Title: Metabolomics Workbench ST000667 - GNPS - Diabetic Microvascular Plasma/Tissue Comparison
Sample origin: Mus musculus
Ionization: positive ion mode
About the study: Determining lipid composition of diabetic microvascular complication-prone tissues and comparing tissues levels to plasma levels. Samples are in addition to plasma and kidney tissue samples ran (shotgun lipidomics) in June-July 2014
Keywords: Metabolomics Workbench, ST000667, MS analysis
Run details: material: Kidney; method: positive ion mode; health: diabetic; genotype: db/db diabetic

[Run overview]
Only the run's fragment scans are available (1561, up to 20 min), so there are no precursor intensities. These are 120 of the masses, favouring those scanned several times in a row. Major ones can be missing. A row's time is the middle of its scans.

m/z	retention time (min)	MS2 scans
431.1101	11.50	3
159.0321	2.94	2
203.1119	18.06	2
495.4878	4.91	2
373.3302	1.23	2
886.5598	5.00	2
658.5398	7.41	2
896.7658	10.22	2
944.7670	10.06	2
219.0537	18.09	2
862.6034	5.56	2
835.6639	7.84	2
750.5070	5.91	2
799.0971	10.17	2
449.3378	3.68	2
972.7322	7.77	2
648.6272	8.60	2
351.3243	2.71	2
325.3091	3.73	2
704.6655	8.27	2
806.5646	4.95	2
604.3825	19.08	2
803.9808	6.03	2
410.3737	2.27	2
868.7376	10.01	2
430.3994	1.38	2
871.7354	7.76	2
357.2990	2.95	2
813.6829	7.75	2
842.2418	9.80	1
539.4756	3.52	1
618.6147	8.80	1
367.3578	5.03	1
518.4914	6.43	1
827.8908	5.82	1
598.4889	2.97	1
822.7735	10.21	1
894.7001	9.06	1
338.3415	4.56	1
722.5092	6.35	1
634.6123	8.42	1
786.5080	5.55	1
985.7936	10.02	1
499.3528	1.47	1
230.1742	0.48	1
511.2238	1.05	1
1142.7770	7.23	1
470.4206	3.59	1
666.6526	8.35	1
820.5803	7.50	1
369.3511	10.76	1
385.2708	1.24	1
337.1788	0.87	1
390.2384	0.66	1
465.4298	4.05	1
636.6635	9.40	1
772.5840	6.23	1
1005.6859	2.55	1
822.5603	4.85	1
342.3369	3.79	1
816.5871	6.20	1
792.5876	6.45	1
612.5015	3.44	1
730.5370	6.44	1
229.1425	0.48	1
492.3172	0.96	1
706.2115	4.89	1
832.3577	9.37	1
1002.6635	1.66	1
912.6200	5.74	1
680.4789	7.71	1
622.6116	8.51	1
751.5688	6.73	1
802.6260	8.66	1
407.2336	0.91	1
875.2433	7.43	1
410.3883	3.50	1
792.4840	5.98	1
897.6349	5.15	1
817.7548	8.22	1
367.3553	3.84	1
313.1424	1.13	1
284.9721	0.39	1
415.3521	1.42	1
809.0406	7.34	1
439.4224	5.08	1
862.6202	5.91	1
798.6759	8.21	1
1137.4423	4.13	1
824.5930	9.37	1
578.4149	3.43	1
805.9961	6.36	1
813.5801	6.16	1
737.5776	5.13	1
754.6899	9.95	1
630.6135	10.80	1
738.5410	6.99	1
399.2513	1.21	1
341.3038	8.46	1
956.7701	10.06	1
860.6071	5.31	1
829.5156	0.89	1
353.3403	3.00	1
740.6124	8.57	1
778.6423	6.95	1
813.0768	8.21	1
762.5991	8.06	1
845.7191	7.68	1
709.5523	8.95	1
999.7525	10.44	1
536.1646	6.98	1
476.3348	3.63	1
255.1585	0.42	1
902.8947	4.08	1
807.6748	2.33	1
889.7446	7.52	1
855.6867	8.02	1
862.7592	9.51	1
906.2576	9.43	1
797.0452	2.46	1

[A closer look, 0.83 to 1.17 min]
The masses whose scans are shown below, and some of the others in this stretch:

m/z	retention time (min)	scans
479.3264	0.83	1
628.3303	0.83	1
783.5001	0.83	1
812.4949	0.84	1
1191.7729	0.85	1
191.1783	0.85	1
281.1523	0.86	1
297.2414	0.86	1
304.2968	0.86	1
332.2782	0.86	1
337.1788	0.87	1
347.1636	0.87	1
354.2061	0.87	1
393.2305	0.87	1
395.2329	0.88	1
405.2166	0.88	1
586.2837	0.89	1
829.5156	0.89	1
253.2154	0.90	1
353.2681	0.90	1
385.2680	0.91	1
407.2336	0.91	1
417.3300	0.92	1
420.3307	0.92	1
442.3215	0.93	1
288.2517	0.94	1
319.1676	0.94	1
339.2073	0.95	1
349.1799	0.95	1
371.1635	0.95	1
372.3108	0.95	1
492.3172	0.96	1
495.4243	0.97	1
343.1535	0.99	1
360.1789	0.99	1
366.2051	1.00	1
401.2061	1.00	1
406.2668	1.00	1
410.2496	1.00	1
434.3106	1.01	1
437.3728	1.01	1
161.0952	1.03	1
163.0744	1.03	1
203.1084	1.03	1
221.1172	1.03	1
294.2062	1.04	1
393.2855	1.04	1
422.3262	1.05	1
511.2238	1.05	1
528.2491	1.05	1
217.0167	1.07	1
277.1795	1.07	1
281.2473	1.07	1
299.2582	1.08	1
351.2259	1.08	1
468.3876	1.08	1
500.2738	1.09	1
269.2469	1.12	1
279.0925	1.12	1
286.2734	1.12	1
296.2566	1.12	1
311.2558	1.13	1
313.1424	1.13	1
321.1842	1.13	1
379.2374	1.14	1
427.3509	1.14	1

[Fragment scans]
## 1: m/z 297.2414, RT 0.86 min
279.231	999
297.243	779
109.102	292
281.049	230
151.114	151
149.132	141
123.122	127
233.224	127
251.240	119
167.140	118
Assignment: Ion formula C18H33O3+; adduct and structure open.
Peak assignments: 109.102 C8H13+; 149.132 C11H17+; 279.231 C18H31O2+; 297.243 precursor

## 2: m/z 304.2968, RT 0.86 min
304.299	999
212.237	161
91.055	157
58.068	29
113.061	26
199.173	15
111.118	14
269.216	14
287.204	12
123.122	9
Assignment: Ion formula probably C21H38N+. A better scan would help confirm this.
Peak assignments: 91.055 C7H7+; 111.118 C8H15+; 212.237 C14H30N+; 304.299 precursor

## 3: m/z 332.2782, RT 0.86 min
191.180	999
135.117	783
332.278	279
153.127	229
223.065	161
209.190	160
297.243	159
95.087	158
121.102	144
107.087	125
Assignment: C18H38NO4+; most likely C18H34O4 as [M+NH4]+. No structure assigned.
Ranked candidates for C18H34O4 [M+NH4]+: CC(C)CC(C)(C#CC(C)(CC(C)C)OCCO)OCCO (0.49); 2-(2-hydroxyethoxy)ethyl (Z)-tetradec-9-enoate, CCCCC=CCCCCCCCC(=O)OCCOCCO (0.04); other (0.47)
Peak assignments: 95.087 C7H11+; 121.102 C9H13+; 135.117 C10H15+; 153.127 C10H17O+; 297.243 C18H33O3+; 332.278 precursor

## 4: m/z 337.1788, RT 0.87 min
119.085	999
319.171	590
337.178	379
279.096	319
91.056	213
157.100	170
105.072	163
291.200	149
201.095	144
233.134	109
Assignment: Ion formula C22H25O3+; adduct and structure open. This ion alone may not settle the call.
Peak assignments: 119.085 C9H11+; 233.134 C18H17+; 319.171 C22H23O2+; 337.178 precursor

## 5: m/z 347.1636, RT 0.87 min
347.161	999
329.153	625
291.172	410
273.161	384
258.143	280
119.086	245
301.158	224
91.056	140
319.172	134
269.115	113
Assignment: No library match. No confident formula. Neutral losses: H2O to 329.153, CO to 319.172, CH2O2 to 301.158. Low-mass fragments fit 119.086 C9H11+.

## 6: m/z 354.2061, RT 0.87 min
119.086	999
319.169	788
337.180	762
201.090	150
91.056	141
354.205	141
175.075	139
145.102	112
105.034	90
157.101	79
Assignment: Ion formula C22H28NO3+; adduct and structure open.
Peak assignments: 91.056 C7H7+; 105.034 C7H5O+; 119.086 C9H11+; 145.102 C11H13+; 157.101 C12H13+; 175.075 C11H11O2+; 201.090 C13H13O2+; 319.169 C22H23O2+; 337.180 C22H25O3+; 354.205 precursor

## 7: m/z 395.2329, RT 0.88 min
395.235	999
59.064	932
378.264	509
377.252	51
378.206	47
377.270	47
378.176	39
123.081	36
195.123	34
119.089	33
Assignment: Ion formula C24H31N2O3+; adduct and structure open. This ion alone may not settle the call. Much of the strong signal is not assigned to this ion.

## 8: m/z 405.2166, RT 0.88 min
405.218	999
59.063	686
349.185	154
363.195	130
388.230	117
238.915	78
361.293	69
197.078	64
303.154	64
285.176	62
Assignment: Ion formula C25H29N2O3+; adduct and structure open. This ion alone may not settle the call.

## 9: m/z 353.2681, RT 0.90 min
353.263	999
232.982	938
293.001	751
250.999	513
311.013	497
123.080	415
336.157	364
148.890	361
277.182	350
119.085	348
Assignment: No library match. No confident formula.

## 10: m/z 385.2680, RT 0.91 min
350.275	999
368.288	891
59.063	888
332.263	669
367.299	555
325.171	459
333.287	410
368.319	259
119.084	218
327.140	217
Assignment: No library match. No confident formula.

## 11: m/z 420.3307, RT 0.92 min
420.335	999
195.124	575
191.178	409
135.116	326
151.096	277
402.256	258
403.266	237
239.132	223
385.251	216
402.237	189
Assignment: Ion formula probably C22H46NO6+. A better scan would help confirm this.

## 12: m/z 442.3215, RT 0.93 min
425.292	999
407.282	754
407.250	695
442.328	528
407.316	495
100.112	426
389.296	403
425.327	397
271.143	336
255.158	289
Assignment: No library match. No confident formula. Low-mass fragments fit 100.112 C6H14N+.

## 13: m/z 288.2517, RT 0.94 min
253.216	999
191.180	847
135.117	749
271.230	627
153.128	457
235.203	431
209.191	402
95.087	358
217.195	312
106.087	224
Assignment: Ion formula C16H34NO3+; adduct and structure open.
Peak assignments: 95.087 C7H11+; 135.117 C10H15+; 153.128 C10H17O+; 191.180 C14H23+; 209.191 C14H25O+; 217.195 C16H25+; 253.216 C16H29O2+

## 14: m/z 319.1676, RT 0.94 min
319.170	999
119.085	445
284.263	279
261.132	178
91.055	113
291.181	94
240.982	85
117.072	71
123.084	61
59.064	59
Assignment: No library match. No confident formula. Low-mass fragments fit 119.085 C9H11+, 91.055 C7H7+. Possible markers: 91.055 (benzyl or tropylium).

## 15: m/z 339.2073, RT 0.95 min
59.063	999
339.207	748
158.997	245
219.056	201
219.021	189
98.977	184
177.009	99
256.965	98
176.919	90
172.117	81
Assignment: Ion formula probably C21H27N2O2+. A better scan would help confirm this. Much of the strong signal is not assigned to this ion.

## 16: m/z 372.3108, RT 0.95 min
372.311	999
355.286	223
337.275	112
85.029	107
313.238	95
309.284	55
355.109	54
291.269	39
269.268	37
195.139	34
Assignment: Ion formula C21H42NO4+; adduct and structure open.
Peak assignments: 85.029 C4H5O2+; 195.139 C12H19O2+; 291.269 C20H35O+; 313.238 C18H33O4+; 337.275 C21H37O3+; 355.286 C21H39O4+; 372.311 precursor

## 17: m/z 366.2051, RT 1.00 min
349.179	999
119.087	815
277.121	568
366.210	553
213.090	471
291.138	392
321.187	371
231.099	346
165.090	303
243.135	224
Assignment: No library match. No confident formula. Neutral losses: NH3 to 349.179.

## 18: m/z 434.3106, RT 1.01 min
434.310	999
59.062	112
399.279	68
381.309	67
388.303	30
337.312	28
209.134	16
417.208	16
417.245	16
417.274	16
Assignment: Ion formula probably C23H40N5O3+. This ion alone may not settle the call.

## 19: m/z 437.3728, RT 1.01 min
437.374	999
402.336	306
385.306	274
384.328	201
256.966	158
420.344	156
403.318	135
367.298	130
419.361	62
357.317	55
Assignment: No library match. No confident formula. Neutral losses: H2O + NH3 to 402.336.

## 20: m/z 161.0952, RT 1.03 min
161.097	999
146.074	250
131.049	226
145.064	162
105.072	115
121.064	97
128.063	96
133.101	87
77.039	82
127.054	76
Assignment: Ion formula C11H13O+; adduct and structure open.
Peak assignments: 77.039 C6H5+; 121.064 C8H9O+; 127.054 C10H7+; 128.063 C10H8+•; 131.049 C9H7O+; 133.101 C10H13+; 145.064 C10H9O+; 146.074 C10H10O+•; 161.097 precursor

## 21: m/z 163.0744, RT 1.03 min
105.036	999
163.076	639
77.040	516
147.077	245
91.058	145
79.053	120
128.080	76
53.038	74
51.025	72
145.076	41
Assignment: Ion formula probably C10H11O2+. The call may need more than this one scan. Much of the strong signal is not assigned to this ion.

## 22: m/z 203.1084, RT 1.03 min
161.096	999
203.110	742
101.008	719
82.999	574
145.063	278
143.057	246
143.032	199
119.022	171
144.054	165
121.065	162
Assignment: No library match. No confident formula.

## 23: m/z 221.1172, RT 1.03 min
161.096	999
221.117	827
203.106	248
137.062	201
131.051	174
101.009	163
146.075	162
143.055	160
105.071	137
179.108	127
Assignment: Ion formula probably C13H17O3+. The call may need more than this one scan.
Peak assignments: 105.071 C8H9+; 161.096 C11H13O+; 179.108 C11H15O2+; 203.106 C13H15O2+; 221.117 precursor

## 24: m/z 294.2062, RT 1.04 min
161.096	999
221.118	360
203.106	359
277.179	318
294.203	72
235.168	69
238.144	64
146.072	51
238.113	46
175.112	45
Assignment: Ion formula C17H28NO3+; adduct and structure open.
Peak assignments: 161.096 C11H13O+; 175.112 C12H15O+; 221.118 C13H17O3+; 235.168 C15H23O2+; 238.144 C13H20NO3+; 277.179 C17H25O3+; 294.203 precursor

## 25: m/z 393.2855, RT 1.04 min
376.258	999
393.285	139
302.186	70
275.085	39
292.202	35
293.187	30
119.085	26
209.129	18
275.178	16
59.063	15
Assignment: Tentatively CC(C)(C)C(=O)Nc1cc(NC(=O)C(C)(C)C)cc(NC(=O)C(C)(C)C)c1 (C21H33N3O3, [M+NH4]+). Class: Benzene and substituted derivatives.
Ranked candidates for C21H33N3O3 [M+NH4]+: CC(C)(C)C(=O)Nc1cc(NC(=O)C(C)(C)C)cc(NC(=O)C(C)(C)C)c1 (0.59); other (0.41)
Peak assignments: 376.258 C21H34N3O3+; 393.285 precursor

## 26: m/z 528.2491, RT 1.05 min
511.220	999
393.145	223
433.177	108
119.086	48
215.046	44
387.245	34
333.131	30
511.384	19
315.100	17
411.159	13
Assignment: Ion formula probably C29H39NO6P+. A better scan would help confirm this.

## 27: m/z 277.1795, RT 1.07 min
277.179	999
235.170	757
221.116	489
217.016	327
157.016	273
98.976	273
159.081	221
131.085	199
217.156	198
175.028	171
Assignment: C17H25O3+; most likely C17H24O3 as [M+H]+. No structure assigned.
Peak assignments: 131.085 C10H11+; 159.081 C11H11O+; 221.116 C13H17O3+; 235.170 C15H23O2+; 277.179 precursor

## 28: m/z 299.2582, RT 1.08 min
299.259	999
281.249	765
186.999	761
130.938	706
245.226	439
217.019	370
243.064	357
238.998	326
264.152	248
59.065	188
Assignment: Ion formula C18H35O3+; adduct and structure open. A better scan would help confirm this.

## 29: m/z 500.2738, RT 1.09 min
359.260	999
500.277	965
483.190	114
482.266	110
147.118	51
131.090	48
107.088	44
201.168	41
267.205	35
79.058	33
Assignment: LPE 20:5, C25H42NO7P, [M+H]+; lysophosphatidylethanolamine by its class-specific fragments.
Peak assignments: 147.118 C11H15+; 359.260 C23H35O3+; 482.266 C25H41NO6P+; 500.277 precursor

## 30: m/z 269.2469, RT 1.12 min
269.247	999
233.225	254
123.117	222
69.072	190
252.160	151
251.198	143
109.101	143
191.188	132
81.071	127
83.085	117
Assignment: Ion formula C17H33O2+; adduct and structure open.

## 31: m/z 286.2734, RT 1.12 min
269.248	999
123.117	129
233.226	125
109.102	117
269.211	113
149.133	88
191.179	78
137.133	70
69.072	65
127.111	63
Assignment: Ion formula C17H36NO2+; adduct and structure open.
Peak assignments: 109.102 C8H13+; 123.117 C9H15+; 127.111 C8H15O+; 137.133 C10H17+; 149.133 C11H17+; 191.179 C14H23+; 233.226 C17H29+; 269.248 C17H33O2+

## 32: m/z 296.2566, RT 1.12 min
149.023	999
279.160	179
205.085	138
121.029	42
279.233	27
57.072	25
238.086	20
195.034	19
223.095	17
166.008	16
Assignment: Ion formula probably C18H34NO2+. A better scan would help confirm this. Much of the strong signal is not assigned to this ion.

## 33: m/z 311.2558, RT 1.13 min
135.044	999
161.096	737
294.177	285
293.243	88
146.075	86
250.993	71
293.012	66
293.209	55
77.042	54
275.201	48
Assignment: Ion formula probably C19H35O3+. A better scan would help confirm this.

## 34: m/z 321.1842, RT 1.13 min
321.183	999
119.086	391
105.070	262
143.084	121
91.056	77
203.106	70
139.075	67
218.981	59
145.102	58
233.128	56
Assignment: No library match. No confident formula. Low-mass fragments fit 145.102 C11H13+, 119.086 C9H11+, 105.070 C8H9+.

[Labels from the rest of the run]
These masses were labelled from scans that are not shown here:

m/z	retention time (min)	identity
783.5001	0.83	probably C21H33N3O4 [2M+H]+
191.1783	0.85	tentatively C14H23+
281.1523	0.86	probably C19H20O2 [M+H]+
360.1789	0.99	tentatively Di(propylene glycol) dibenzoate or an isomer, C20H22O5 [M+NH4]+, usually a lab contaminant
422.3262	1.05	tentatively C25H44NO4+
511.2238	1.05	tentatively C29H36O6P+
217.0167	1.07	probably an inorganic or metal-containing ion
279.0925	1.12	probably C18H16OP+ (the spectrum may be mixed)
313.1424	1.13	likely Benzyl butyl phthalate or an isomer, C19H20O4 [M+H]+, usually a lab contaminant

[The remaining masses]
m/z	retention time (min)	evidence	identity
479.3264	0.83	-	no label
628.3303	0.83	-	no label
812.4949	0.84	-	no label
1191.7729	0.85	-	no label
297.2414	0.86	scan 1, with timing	probably [M+H-H2O]+ of the molecule that gives 332.2782 (C18H34O4)
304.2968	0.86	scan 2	tentatively C21H38N+
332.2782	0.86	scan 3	probably C18H34O4 [M+NH4]+
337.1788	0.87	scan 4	probably C22H25O3+
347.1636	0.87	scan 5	no label
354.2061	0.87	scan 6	C22H28NO3+
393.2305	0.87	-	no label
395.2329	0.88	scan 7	probably C24H31N2O3+ (the spectrum may be mixed)
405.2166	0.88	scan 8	probably C25H29N2O3+
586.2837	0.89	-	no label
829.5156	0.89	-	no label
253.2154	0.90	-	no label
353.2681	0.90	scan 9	no label
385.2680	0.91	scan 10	no label
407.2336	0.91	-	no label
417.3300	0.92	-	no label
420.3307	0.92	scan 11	tentatively C22H46NO6+
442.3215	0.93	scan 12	no label
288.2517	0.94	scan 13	C16H34NO3+
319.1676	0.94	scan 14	no label
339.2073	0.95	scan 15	tentatively C21H27N2O2+ (the spectrum may be mixed)
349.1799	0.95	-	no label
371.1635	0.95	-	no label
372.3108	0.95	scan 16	C21H42NO4+
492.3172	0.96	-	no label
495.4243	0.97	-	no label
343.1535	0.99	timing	probably [M+H]+ of the molecule that gives 360.1789 (tentatively Di(propylene glycol) dibenzoate or an isomer), usually a lab contaminant
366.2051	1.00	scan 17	no label
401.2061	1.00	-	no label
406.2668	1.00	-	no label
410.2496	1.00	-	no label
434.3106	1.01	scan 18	tentatively C23H40N5O3+
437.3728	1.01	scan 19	no label
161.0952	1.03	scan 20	C11H13O+
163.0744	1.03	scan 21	tentatively C10H11O2+ (the spectrum may be mixed)
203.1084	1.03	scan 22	no label
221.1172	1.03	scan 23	tentatively C13H17O3+
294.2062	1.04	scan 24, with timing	probably [M+NH4]+ of the molecule that gives 277.1795 (C17H24O3)
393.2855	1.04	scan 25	tentatively CC(C)(C)C(=O)Nc1cc(NC(=O)C(C)(C)C)cc(NC(=O)C(C)(C)C)c1, C21H33N3O3 [M+NH4]+, usually a lab contaminant
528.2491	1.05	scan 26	tentatively C29H39NO6P+
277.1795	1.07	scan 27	probably C17H24O3 [M+H]+
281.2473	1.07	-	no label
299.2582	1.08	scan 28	probably C18H35O3+
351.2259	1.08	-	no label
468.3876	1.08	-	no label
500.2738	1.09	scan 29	LPE 20:5, C25H42NO7P [M+H]+
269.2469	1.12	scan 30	probably C17H33O2+
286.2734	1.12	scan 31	C17H36NO2+
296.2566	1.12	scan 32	tentatively C18H34NO2+ (the spectrum may be mixed)
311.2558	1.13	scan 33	tentatively C19H35O3+
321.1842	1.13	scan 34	no label
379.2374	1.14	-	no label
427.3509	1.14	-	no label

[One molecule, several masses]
- At 0.86 min, 2 masses probably come from one molecule, C18H34O4: 332.2782 [M+NH4]+ and 297.2414 [M+H-H2O]+.
- At 0.99 min, 2 masses probably come from one molecule, tentatively Di(propylene glycol) dibenzoate or an isomer (C20H22O5), usually a lab contaminant: 360.1789 [M+NH4]+ and 343.1535 [M+H]+.
- At 1.07 min, 2 masses probably come from one molecule, C17H24O3: 277.1795 [M+H]+ and 294.2062 [M+NH4]+.